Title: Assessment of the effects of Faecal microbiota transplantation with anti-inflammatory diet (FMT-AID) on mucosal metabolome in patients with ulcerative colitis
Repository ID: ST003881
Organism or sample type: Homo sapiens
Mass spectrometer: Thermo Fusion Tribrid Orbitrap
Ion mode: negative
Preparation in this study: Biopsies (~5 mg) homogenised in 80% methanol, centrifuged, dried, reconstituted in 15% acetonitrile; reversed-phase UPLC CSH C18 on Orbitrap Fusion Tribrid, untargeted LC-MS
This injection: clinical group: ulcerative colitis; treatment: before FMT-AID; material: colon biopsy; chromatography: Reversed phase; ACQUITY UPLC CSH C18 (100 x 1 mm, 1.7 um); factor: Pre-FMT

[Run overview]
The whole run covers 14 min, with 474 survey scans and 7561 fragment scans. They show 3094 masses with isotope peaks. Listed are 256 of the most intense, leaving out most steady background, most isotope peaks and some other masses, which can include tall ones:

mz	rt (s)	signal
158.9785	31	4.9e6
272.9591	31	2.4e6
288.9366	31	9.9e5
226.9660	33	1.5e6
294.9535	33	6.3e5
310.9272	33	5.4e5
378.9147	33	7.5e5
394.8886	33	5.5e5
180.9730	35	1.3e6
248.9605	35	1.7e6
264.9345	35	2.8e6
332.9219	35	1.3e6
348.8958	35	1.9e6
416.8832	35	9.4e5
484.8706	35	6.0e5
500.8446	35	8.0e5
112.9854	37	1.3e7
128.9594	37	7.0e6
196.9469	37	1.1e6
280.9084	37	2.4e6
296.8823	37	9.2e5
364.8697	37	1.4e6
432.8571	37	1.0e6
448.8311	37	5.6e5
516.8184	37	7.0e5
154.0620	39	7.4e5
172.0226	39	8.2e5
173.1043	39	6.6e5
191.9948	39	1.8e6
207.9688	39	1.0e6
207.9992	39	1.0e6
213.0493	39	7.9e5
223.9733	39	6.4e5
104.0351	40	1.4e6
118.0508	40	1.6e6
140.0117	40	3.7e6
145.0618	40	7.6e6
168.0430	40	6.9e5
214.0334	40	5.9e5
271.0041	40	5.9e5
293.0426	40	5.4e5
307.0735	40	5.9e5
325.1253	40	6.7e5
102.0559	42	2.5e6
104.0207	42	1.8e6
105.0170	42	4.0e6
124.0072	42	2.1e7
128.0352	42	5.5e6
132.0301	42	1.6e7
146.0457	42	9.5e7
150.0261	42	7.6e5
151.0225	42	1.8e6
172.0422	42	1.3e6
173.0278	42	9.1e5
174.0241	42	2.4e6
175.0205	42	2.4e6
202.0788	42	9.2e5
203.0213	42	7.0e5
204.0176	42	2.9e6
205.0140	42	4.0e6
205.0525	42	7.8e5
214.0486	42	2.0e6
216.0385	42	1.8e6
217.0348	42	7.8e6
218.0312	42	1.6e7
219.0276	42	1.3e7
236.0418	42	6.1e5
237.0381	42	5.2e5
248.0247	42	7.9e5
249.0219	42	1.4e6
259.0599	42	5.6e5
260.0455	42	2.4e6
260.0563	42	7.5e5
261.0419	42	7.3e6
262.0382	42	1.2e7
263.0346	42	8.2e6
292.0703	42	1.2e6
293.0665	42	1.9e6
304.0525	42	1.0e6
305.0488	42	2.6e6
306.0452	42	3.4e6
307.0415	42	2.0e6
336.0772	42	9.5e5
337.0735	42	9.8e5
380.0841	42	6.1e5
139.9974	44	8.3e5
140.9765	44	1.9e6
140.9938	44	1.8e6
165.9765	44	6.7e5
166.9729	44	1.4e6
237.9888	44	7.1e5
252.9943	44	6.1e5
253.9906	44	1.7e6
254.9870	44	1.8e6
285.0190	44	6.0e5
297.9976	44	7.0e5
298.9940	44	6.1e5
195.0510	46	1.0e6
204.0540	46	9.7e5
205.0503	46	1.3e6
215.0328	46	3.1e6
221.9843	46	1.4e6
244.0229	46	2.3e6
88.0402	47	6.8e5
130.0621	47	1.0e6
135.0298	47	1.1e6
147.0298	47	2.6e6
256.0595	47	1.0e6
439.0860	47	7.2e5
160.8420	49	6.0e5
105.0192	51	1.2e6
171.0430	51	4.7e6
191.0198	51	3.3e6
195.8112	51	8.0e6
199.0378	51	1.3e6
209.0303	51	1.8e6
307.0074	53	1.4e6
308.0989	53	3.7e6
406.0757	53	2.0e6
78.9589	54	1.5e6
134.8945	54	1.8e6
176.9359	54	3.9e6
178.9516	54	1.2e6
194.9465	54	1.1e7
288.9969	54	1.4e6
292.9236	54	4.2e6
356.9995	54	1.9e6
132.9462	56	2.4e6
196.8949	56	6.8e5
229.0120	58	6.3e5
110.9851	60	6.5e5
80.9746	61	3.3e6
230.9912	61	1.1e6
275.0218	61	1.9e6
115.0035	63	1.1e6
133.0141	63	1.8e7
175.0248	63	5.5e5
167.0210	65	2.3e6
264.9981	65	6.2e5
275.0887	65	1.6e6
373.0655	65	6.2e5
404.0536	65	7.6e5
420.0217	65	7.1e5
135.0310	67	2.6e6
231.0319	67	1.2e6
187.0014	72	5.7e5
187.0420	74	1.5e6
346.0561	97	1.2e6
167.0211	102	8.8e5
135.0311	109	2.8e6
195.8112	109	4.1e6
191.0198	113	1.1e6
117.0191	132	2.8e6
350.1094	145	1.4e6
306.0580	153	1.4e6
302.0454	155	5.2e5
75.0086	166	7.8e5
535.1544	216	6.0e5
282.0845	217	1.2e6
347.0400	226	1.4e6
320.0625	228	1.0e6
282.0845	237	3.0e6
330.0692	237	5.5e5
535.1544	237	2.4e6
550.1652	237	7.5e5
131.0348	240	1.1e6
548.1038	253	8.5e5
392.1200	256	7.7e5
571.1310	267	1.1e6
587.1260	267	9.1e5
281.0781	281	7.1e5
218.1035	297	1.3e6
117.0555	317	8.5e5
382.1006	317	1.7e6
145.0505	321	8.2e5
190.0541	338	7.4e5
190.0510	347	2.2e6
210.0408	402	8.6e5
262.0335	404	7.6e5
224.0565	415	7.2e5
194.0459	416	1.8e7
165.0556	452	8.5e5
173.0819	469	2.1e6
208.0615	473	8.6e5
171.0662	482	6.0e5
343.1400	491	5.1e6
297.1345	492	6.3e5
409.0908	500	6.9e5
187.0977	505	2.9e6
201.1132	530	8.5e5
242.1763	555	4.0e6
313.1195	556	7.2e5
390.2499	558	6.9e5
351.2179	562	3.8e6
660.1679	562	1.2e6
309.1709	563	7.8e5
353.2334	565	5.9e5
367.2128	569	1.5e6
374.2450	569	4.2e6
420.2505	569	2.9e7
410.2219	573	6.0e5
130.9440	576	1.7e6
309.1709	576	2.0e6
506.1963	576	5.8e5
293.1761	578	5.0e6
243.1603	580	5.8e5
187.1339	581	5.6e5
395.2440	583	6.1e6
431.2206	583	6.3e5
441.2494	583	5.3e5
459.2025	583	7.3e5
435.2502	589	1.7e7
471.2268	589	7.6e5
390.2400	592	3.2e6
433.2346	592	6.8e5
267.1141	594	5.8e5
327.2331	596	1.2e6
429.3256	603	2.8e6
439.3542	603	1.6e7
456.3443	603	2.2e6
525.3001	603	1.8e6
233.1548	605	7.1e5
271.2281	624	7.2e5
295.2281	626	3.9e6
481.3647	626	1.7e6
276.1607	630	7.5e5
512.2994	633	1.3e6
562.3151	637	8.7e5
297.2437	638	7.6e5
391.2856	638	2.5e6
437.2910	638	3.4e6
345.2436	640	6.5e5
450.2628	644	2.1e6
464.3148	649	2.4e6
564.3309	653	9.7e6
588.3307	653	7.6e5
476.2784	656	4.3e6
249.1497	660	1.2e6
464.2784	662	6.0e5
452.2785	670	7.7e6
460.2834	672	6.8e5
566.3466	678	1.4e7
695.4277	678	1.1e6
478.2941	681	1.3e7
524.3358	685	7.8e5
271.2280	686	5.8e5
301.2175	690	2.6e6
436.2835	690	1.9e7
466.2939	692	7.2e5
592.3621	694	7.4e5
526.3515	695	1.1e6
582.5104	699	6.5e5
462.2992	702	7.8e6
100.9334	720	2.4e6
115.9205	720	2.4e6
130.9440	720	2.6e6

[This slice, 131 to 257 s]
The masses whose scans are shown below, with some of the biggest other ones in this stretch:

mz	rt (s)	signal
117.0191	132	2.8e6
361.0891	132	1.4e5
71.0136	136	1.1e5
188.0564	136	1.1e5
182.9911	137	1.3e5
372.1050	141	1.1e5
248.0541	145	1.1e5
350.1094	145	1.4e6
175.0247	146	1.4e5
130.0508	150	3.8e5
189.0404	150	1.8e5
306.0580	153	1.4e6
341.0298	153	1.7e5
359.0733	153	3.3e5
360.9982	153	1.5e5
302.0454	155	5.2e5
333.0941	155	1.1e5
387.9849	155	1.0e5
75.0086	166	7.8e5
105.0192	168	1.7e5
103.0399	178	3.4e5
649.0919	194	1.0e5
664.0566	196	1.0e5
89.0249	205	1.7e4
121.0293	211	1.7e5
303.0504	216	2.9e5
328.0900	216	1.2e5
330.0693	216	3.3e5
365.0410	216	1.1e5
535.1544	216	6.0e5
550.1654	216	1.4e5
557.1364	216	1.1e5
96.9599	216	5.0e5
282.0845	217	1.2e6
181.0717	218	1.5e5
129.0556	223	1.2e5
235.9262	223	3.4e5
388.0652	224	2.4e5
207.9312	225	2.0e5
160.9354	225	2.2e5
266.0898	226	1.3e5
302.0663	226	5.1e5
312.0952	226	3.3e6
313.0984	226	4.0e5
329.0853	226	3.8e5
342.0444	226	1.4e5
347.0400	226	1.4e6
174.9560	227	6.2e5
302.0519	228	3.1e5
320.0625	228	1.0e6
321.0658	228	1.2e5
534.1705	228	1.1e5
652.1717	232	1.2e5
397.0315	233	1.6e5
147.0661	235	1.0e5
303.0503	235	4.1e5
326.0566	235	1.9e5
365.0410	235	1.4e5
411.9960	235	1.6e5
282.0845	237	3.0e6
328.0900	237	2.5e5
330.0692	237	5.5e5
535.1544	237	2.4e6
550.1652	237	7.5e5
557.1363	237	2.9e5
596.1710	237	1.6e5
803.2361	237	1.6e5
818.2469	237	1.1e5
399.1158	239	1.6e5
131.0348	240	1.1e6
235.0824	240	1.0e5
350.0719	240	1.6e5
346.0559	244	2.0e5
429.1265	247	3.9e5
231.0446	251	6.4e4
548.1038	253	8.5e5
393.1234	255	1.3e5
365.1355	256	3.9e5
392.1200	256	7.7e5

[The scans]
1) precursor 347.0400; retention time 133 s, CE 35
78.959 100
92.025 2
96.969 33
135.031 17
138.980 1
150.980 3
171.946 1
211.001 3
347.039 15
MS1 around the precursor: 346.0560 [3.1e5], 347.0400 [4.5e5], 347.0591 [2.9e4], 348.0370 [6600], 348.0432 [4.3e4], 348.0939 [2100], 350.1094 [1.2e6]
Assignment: Assigned ions: 135.031 C5H3N4O-, 96.969 H2O4P-, 78.959 O3P-. Putatively Inosine-5'-monophosphate (C10H13N4O8P, [M-H]-): O=c1[nH]cnc2c1ncn2C1OC(COP(=O)(O)O)C(O)C1O

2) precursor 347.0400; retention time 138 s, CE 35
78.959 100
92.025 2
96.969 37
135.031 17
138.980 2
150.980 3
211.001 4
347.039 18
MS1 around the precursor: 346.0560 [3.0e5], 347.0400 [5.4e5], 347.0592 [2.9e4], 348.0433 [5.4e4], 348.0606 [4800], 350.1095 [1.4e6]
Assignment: Marker ions: 96.969 dihydrogen phosphate, 78.959 metaphosphate. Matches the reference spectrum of Inosine-5'-monophosphate. Formula C10H13N4O8P, ion [M-H]-, structure O=c1[nH]cnc2c1ncn2C1OC(COP(=O)(O)O)C(O)C1O.

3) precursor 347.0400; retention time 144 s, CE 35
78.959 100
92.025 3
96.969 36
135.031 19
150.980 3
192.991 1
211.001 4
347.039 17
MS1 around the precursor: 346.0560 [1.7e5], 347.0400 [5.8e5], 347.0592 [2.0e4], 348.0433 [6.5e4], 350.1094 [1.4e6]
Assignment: C10H13N4O8P, seen as [M-H]-. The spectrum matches Inosine-5'-monophosphate, O=c1[nH]cnc2c1ncn2C1OC(COP(=O)(O)O)C(O)C1O (MSI level 2).

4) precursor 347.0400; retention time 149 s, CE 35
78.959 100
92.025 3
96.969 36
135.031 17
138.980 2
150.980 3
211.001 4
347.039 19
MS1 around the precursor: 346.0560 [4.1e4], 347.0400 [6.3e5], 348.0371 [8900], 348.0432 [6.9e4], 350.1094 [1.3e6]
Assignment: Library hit: Inosine-5'-monophosphate; C10H13N4O8P; [M-H]-; O=c1[nH]cnc2c1ncn2C1OC(COP(=O)(O)O)C(O)C1O.

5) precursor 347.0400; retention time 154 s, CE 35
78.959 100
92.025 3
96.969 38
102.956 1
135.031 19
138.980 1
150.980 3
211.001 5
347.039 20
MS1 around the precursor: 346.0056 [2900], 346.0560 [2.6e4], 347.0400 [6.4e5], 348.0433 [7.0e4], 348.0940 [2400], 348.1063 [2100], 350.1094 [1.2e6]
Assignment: Marker ions: 96.969 dihydrogen phosphate, 78.959 metaphosphate. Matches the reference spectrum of Inosine-5'-monophosphate. Formula C10H13N4O8P, ion [M-H]-, structure O=c1[nH]cnc2c1ncn2C1OC(COP(=O)(O)O)C(O)C1O.

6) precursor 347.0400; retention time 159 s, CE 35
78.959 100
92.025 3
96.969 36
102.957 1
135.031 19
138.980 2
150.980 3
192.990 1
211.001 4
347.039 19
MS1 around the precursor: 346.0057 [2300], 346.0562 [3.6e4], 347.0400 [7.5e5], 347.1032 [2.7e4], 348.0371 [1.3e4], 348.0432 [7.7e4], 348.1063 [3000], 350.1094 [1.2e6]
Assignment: Fragments: 211.001 C5H8O7P-, 150.980 C3H4O5P-, 135.031 C5H3N4O-, 96.969 H2O4P-, 92.025 C4H2N3-, 78.959 O3P-. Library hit: Inosine-5'-monophosphate; C10H13N4O8P; [M-H]-; O=c1[nH]cnc2c1ncn2C1OC(COP(=O)(O)O)C(O)C1O.

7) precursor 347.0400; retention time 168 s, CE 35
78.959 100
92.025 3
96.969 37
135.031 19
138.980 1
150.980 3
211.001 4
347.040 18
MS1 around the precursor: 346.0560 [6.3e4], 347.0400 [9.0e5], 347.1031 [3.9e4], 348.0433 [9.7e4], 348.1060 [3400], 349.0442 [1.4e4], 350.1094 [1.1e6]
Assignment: Assigned product ions: 211.001 C5H8O7P-, 150.980 C3H4O5P-, 135.031 C5H3N4O-, 96.969 H2O4P-, 92.025 C4H2N3-, 78.959 O3P-. [M-H]- of Inosine-5'-monophosphate (C10H13N4O8P); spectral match. C1(O)C(COP(=O)(O)O)OC(n2cnc3c(=O)[nH]cnc32)C1O

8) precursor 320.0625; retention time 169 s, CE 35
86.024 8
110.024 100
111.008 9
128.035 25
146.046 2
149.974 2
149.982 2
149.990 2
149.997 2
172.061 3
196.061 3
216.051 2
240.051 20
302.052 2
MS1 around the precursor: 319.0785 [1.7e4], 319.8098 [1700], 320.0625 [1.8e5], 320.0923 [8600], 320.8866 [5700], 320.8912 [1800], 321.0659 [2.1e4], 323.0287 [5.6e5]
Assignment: Fragment formulas: 240.051 C10H10NO6-, 128.035 C5H6NO3-, 111.008 C5H3O3-, 110.024 C5H4NO2-, 86.024 C3H4NO2-. Likely formula C11H15NO10 ([M-H]-, ion C11H14NO10-). Estimated probability 0.99. Class: Carboxylic acids and derivatives.
Candidates for C11H15NO10 [M-H]-, with the chance of each:
  O=C(O)CCC(NC(=O)CC(O)(CC(=O)O)C(=O)O)C(=O)O 0.47
  O=C(O)CCC(NC(=O)C(O)(CC(=O)O)CC(=O)O)C(=O)O 0.30
  none of these 0.23

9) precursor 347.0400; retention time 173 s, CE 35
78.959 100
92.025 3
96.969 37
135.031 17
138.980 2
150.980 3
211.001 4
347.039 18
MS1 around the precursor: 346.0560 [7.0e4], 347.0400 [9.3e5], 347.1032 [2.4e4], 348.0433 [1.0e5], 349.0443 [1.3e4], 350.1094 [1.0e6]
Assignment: Marker ions: 96.969 dihydrogen phosphate, 78.959 metaphosphate. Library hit: Inosine-5'-monophosphate; C10H13N4O8P; [M-H]-; O=c1[nH]cnc2c1ncn2C1OC(COP(=O)(O)O)C(O)C1O.

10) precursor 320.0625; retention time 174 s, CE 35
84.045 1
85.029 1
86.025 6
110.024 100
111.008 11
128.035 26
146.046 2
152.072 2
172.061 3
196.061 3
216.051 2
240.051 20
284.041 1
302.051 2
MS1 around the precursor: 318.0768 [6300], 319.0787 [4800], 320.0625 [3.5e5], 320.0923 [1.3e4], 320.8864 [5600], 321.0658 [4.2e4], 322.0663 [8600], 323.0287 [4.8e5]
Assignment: Peaks explained: 240.051 C10H10NO6-, 128.035 C5H6NO3-, 111.008 C5H3O3-, 110.024 C5H4NO2-, 86.025 C3H4NO2-. Likely formula C11H15NO10 ([M-H]-, ion C11H14NO10-). Estimated probability 1.00.
Candidates for C11H15NO10 [M-H]-, with the chance of each:
  O=C(O)CCC(NC(=O)CC(O)(CC(=O)O)C(=O)O)C(=O)O 0.47
  O=C(O)CCC(NC(=O)C(O)(CC(=O)O)CC(=O)O)C(=O)O 0.30
  none of these 0.23

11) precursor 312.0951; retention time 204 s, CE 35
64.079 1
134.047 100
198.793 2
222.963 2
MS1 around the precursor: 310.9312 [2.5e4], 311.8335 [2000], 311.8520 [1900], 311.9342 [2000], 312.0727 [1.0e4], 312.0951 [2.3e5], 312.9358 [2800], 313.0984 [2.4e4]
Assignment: Tentatively Adenosine, Nc1ncnc2c1ncn2C1OC(CO)C(O)C1O or a related isomer (C10H13N5O4, [M+HCOO]-). Estimated probability 0.52.
Candidates for C10H13N5O4 [M+HCOO]-, with the chance of each:
  Adenosine, Nc1ncnc2c1ncn2C1OC(CO)C(O)C1O 0.47
  2-(hydroxymethyl)-5-(2-imino-1H-purin-9-yl)oxolane-3,4-diol, N=c1nc2c(c[nH]1)ncn2C1OC(CO)C(O)C1O 0.03
  none of these 0.50

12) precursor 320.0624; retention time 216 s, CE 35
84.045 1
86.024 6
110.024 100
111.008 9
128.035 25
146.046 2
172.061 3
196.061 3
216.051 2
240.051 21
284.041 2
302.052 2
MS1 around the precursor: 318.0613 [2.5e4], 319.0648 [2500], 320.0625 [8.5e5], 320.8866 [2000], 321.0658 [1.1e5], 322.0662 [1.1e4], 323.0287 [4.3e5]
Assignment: Fragments: 240.051 C10H10NO6-, 128.035 C5H6NO3-, 111.008 C5H3O3-, 110.024 C5H4NO2-, 86.024 C3H4NO2-. Likely formula C11H15NO10 ([M-H]-, ion C11H14NO10-). Estimated probability 1.00. Class: Carboxylic acids and derivatives.
Candidates for C11H15NO10 [M-H]-, with the chance of each:
  O=C(O)CCC(NC(=O)CC(O)(CC(=O)O)C(=O)O)C(=O)O 0.47
  O=C(O)CCC(NC(=O)C(O)(CC(=O)O)CC(=O)O)C(=O)O 0.30
  none of these 0.23

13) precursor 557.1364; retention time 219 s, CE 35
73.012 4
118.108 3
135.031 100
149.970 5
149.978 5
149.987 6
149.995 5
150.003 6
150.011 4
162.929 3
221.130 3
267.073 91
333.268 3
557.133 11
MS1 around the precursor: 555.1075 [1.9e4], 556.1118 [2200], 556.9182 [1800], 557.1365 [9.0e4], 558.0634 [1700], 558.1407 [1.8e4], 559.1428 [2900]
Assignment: Composition C20H22N8NaO10-; not identified further. Another ion of the same compound would help confirm this. Estimated probability 0.97.

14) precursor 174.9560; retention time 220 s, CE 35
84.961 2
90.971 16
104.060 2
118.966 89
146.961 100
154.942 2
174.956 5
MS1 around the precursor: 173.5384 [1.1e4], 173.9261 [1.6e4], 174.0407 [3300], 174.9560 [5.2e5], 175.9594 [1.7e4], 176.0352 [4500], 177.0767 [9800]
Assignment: Likely calcium adduct ion: CaC3H3O6-. Estimated probability 0.89.

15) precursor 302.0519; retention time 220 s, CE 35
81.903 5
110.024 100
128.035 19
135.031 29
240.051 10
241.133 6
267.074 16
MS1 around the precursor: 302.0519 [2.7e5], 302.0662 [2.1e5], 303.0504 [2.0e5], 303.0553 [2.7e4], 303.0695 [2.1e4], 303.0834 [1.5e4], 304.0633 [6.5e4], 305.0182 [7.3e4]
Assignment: This mass peaks at the same time as that of scan 8, and together they fit one molecule, C11H15NO10, as [M-H]- there and [M-H-H2O]- here. So this ion is probably C11H12NO9-.

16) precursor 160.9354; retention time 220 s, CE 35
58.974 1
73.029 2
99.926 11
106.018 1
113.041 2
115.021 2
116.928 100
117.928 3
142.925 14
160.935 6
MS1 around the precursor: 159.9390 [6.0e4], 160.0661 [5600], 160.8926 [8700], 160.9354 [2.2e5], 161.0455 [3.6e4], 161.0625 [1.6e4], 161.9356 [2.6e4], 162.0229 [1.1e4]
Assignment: Likely inorganic or metal-containing ion. Estimated probability 0.80.

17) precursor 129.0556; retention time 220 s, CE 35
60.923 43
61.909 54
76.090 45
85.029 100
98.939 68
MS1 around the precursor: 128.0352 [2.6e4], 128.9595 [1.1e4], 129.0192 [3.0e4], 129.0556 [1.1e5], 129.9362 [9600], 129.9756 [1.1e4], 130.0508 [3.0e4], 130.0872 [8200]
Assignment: Ion formula probably C6H9O3-. Some main peaks are unassigned, so the spectrum may be mixed.

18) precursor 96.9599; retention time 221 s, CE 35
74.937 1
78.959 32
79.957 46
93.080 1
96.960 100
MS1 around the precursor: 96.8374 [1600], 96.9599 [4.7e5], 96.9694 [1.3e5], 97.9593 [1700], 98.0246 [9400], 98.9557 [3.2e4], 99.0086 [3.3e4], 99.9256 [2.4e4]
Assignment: Likely inorganic or metal-containing ion. Estimated probability 0.65.

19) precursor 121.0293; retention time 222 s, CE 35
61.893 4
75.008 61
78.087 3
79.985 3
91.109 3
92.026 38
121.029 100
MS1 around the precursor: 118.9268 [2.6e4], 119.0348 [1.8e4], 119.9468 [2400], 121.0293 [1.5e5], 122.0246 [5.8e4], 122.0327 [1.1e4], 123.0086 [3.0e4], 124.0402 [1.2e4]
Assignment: Composition C7H5O2-; not identified further. A better scan would help confirm this.

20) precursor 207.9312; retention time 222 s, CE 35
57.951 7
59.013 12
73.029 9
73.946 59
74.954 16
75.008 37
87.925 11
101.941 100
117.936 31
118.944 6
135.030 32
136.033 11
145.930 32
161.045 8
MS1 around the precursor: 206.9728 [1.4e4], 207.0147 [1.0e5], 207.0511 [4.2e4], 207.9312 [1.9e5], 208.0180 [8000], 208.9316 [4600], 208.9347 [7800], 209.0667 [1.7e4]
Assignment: Likely iron adduct ion: FeC3H4O7-. Estimated probability 0.71.

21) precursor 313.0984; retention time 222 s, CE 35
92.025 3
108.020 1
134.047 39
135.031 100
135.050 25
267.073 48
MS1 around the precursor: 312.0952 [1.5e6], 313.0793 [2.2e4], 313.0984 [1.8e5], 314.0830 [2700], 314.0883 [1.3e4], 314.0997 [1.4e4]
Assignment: Likely formula C11H15N5O6 ([M-H]-, ion C11H14N5O6-). What was isolated is the M+1 isotope of that ion. Estimated probability 0.87.

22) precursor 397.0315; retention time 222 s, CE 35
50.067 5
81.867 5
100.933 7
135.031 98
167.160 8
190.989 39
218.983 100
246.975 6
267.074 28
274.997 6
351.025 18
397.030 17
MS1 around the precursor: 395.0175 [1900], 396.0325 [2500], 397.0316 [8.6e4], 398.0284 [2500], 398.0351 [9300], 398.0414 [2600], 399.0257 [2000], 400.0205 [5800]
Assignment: Neutral losses: CH2O2 to 351.025.

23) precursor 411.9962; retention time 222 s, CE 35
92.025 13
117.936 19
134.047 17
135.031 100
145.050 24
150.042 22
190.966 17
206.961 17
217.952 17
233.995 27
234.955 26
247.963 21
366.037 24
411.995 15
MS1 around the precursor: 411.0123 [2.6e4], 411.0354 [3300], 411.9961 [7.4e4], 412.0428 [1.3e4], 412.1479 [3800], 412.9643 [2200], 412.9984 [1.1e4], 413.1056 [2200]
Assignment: Unassigned.

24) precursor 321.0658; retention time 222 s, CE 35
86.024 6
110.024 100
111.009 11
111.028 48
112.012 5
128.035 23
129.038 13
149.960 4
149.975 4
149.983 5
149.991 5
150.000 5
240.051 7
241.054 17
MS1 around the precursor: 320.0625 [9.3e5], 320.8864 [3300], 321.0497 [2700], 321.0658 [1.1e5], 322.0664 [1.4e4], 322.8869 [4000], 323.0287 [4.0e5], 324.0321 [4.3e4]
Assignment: Likely formula C11H15NO10 ([M-H]-, ion C11H14NO10-). What was isolated is the M+1 isotope of that ion. Estimated probability 0.93.

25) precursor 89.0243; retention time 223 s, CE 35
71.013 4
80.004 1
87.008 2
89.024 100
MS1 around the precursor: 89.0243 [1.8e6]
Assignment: Likely formula C3H6O3 ([M-H]-, ion C3H5O3-). Estimated probability 0.88.
Candidates for C3H6O3 [M-H]-, with the chance of each:
  Lactic acid, CC(O)C(=O)O 0.08
  Dihydroxyacetone, O=C(CO)CO 0.08
  none of these 0.84

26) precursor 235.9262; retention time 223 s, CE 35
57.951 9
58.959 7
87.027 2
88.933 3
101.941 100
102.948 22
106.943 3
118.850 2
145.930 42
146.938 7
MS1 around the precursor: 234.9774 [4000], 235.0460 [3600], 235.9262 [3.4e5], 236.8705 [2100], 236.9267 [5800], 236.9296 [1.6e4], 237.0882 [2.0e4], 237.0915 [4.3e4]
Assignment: Likely inorganic or metal-containing ion. Estimated probability 0.80.

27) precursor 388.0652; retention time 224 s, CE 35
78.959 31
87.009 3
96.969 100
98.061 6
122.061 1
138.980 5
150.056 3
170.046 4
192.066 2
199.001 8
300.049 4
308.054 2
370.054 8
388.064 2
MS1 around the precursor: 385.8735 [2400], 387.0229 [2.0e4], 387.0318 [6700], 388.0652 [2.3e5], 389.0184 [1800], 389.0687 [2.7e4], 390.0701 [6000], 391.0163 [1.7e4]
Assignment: [M-H]- of C11H20NO12P; best candidate, uncertain: 5-N-Acetyl-9-O-phospho-neuraminic acid, CC(=O)NC1C(O)CC(O)(C(=O)O)OC1C(O)C(O)COP(=O)(O)O. Estimated probability 0.70.
Candidates for C11H20NO12P [M-H]-, with the chance of each:
  5-N-Acetyl-9-O-phospho-neuraminic acid, CC(=O)NC1C(O)CC(O)(C(=O)O)OC1C(O)C(O)COP(=O)(O)O 0.70
  CC(=O)NC(C(O)CC(=O)C(=O)O)C(O)C(O)C(O)COP(=O)(O)O 0.14
  none of these 0.16

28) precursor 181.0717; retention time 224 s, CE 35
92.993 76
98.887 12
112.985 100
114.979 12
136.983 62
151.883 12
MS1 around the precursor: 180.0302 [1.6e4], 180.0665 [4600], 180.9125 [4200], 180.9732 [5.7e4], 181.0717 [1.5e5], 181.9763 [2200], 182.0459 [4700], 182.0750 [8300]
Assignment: Ion formula probably C6H13O6-. Some main peaks are unassigned, so the spectrum may be mixed.

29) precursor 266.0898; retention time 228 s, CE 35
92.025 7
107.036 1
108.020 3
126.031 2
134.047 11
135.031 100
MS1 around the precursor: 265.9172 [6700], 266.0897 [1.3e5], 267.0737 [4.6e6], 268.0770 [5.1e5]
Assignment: This mass peaks at the same time as that of scan 11, and the two masses fit one molecule, C10H13N5O4, as [M+HCOO]- there and [M-H]- here. So this ion is probably C10H12N5O4-.

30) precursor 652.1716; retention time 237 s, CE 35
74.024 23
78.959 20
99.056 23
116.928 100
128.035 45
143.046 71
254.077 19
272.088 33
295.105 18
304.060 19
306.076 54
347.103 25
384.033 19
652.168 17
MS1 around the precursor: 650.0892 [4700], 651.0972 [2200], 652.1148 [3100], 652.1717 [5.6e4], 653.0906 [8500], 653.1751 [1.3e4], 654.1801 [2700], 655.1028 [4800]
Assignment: No confident match or formula.

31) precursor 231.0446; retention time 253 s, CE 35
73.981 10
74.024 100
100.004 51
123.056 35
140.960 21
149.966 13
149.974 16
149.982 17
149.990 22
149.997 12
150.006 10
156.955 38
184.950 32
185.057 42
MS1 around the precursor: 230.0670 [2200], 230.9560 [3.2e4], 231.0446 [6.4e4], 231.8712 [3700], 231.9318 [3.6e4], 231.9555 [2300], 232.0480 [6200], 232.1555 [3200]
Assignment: Fragment formulas: 100.004 C3H2NO3-, 74.024 C2H4NO2-. Likely formula C8H12N2O4S ([M-H]-, ion C8H11N2O4S-). Estimated probability 0.92. Class: Carboxylic acids and derivatives.
Candidates for C8H12N2O4S [M-H]-, with the chance of each:
  2-[(3-acetyl-1,3-thiazolidine-4-carbonyl)amino]acetic acid, CC(=O)N1CSCC1C(=O)NCC(=O)O 0.47
  O=C(O)CNC(=O)CC(=O)C1CSCN1 (in silico) 0.05
  none of these 0.48

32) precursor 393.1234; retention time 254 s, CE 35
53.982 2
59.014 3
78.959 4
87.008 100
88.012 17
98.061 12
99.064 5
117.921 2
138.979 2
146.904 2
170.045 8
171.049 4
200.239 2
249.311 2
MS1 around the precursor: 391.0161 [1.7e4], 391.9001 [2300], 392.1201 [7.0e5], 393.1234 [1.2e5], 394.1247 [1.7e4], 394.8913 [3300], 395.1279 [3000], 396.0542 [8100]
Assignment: Likely formula C15H23NO11 ([M-H]-, ion C15H22NO11-). What was isolated is the M+1 isotope of that ion. Estimated probability 0.85.

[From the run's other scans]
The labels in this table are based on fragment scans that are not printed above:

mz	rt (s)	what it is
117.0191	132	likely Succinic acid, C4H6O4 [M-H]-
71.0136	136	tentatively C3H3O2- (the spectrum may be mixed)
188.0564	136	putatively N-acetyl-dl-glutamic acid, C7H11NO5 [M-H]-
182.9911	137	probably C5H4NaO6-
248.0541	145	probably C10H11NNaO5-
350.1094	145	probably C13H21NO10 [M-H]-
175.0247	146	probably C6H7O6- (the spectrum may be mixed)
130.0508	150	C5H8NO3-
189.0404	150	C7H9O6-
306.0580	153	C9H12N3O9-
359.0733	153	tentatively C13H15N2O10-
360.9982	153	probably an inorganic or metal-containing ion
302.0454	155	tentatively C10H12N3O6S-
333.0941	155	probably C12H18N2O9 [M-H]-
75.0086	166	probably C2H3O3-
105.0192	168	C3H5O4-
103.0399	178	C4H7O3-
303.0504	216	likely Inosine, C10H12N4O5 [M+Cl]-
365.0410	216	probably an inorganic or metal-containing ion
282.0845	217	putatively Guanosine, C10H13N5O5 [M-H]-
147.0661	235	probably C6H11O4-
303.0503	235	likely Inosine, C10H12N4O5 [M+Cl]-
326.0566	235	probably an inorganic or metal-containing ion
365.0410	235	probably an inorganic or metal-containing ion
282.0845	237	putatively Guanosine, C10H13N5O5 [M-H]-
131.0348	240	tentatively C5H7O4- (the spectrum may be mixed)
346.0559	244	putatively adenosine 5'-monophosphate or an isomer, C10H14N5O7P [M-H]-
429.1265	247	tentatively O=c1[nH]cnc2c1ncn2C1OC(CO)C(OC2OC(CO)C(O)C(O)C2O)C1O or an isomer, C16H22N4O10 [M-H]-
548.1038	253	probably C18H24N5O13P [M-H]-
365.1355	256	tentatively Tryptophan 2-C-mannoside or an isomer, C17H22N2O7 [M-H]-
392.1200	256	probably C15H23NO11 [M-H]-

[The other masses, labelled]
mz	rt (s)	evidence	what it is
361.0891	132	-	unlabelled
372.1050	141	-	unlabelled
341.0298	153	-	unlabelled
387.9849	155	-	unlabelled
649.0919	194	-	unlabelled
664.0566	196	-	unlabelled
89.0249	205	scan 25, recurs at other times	probably C3H6O3 [M-H]- (perhaps background, or a peak's tail)
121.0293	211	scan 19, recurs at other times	probably C7H5O2- (perhaps background, or a peak's tail)
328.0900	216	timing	probably [M+HCOO]- of the molecule that gives 282.0845 (putatively Guanosine)
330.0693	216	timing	probably [M+NO3]- of the molecule that gives 303.0504 (likely Inosine)
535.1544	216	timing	probably [2M-H]- of the molecule that gives 303.0504 (likely Inosine)
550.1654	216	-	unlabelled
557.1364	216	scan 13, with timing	probably [2M+Na-2H]- of the molecule that gives 303.0504 (likely Inosine)
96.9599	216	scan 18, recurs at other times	probably an inorganic or metal-containing ion (perhaps background, or a peak's tail)
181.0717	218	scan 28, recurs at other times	tentatively C6H13O6- (the spectrum may be mixed) (perhaps background, or a peak's tail)
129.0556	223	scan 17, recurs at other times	tentatively C6H9O3- (the spectrum may be mixed) (perhaps background, or a peak's tail)
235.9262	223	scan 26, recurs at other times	probably an inorganic or metal-containing ion (perhaps background, or a peak's tail)
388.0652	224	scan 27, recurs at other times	tentatively 5-N-Acetyl-9-O-phospho-neuraminic acid, C11H20NO12P [M-H]- (perhaps background, or a peak's tail)
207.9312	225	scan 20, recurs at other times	probably an iron adduct ion (perhaps background, or a peak's tail)
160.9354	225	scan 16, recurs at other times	probably an inorganic or metal-containing ion (perhaps background, or a peak's tail)
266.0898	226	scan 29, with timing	probably [M-H]- of the molecule that gives 312.0952 (tentatively Adenosine or an isomer)
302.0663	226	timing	probably [M+Cl]- of the molecule that gives 312.0952 (tentatively Adenosine or an isomer)
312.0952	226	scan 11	tentatively Adenosine or an isomer, C10H13N5O4 [M+HCOO]-
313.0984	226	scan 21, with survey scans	probably an isotope peak of 312.0952
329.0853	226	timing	probably [M+NO3]- of the molecule that gives 312.0952 (tentatively Adenosine or an isomer)
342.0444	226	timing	probably [M+Na-2H]- of the molecule that gives 320.0625 (C11H15NO10)
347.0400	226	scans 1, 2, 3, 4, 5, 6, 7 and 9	putatively Inosine-5'-monophosphate, C10H13N4O8P [M-H]-
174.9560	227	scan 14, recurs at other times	probably a calcium adduct ion (perhaps background, or a peak's tail)
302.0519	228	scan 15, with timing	probably [M-H-H2O]- of the molecule that gives 320.0625 (C11H15NO10)
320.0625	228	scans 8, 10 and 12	probably C11H15NO10 [M-H]-
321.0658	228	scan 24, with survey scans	probably an isotope peak of 320.0625
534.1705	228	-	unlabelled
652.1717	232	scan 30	unlabelled
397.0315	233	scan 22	unlabelled
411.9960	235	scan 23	unlabelled
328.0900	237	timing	probably [M+HCOO]- of the molecule that gives 282.0845 (putatively Guanosine)
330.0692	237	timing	probably [M+NO3]- of the molecule that gives 303.0503 (likely Inosine)
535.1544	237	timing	probably [2M-H]- of the molecule that gives 303.0503 (likely Inosine)
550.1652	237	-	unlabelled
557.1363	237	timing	probably [2M+Na-2H]- of the molecule that gives 303.0503 (likely Inosine)
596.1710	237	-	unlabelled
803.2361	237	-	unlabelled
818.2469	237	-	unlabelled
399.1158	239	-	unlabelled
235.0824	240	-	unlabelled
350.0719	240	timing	probably [M-H+HCOONa]- of the molecule that gives 282.0845 (putatively Guanosine)
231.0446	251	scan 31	probably C8H12N2O4S [M-H]-
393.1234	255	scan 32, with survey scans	probably an isotope peak of 392.1200

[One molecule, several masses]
- At 216 s, 4 masses probably come from one molecule, likely Inosine (C10H12N4O5): 303.0504 [M+Cl]-, 330.0693 [M+NO3]-, 535.1544 [2M-H]- and 557.1364 [2M+Na-2H]-.
- At 217 s, 2 masses probably come from one molecule, putatively Guanosine (C10H13N5O5): 282.0845 [M-H]- and 328.0900 [M+HCOO]-.
- At 226 s, 4 masses probably come from one molecule, tentatively Adenosine or an isomer (C10H13N5O4): 312.0952 [M+HCOO]-, 266.0898 [M-H]-, 302.0663 [M+Cl]- and 329.0853 [M+NO3]-.
- At 228 s, 3 masses probably come from one molecule, C11H15NO10: 320.0625 [M-H]-, 342.0444 [M+Na-2H]- and 302.0519 [M-H-H2O]-.
- At 235 s, 4 masses probably come from one molecule, likely Inosine (C10H12N4O5): 303.0503 [M+Cl]-, 330.0692 [M+NO3]-, 535.1544 [2M-H]- and 557.1363 [2M+Na-2H]-.
- At 237 s, 3 masses probably come from one molecule, putatively Guanosine (C10H13N5O5): 282.0845 [M-H]-, 328.0900 [M+HCOO]- and 350.0719 [M-H+HCOONa]-.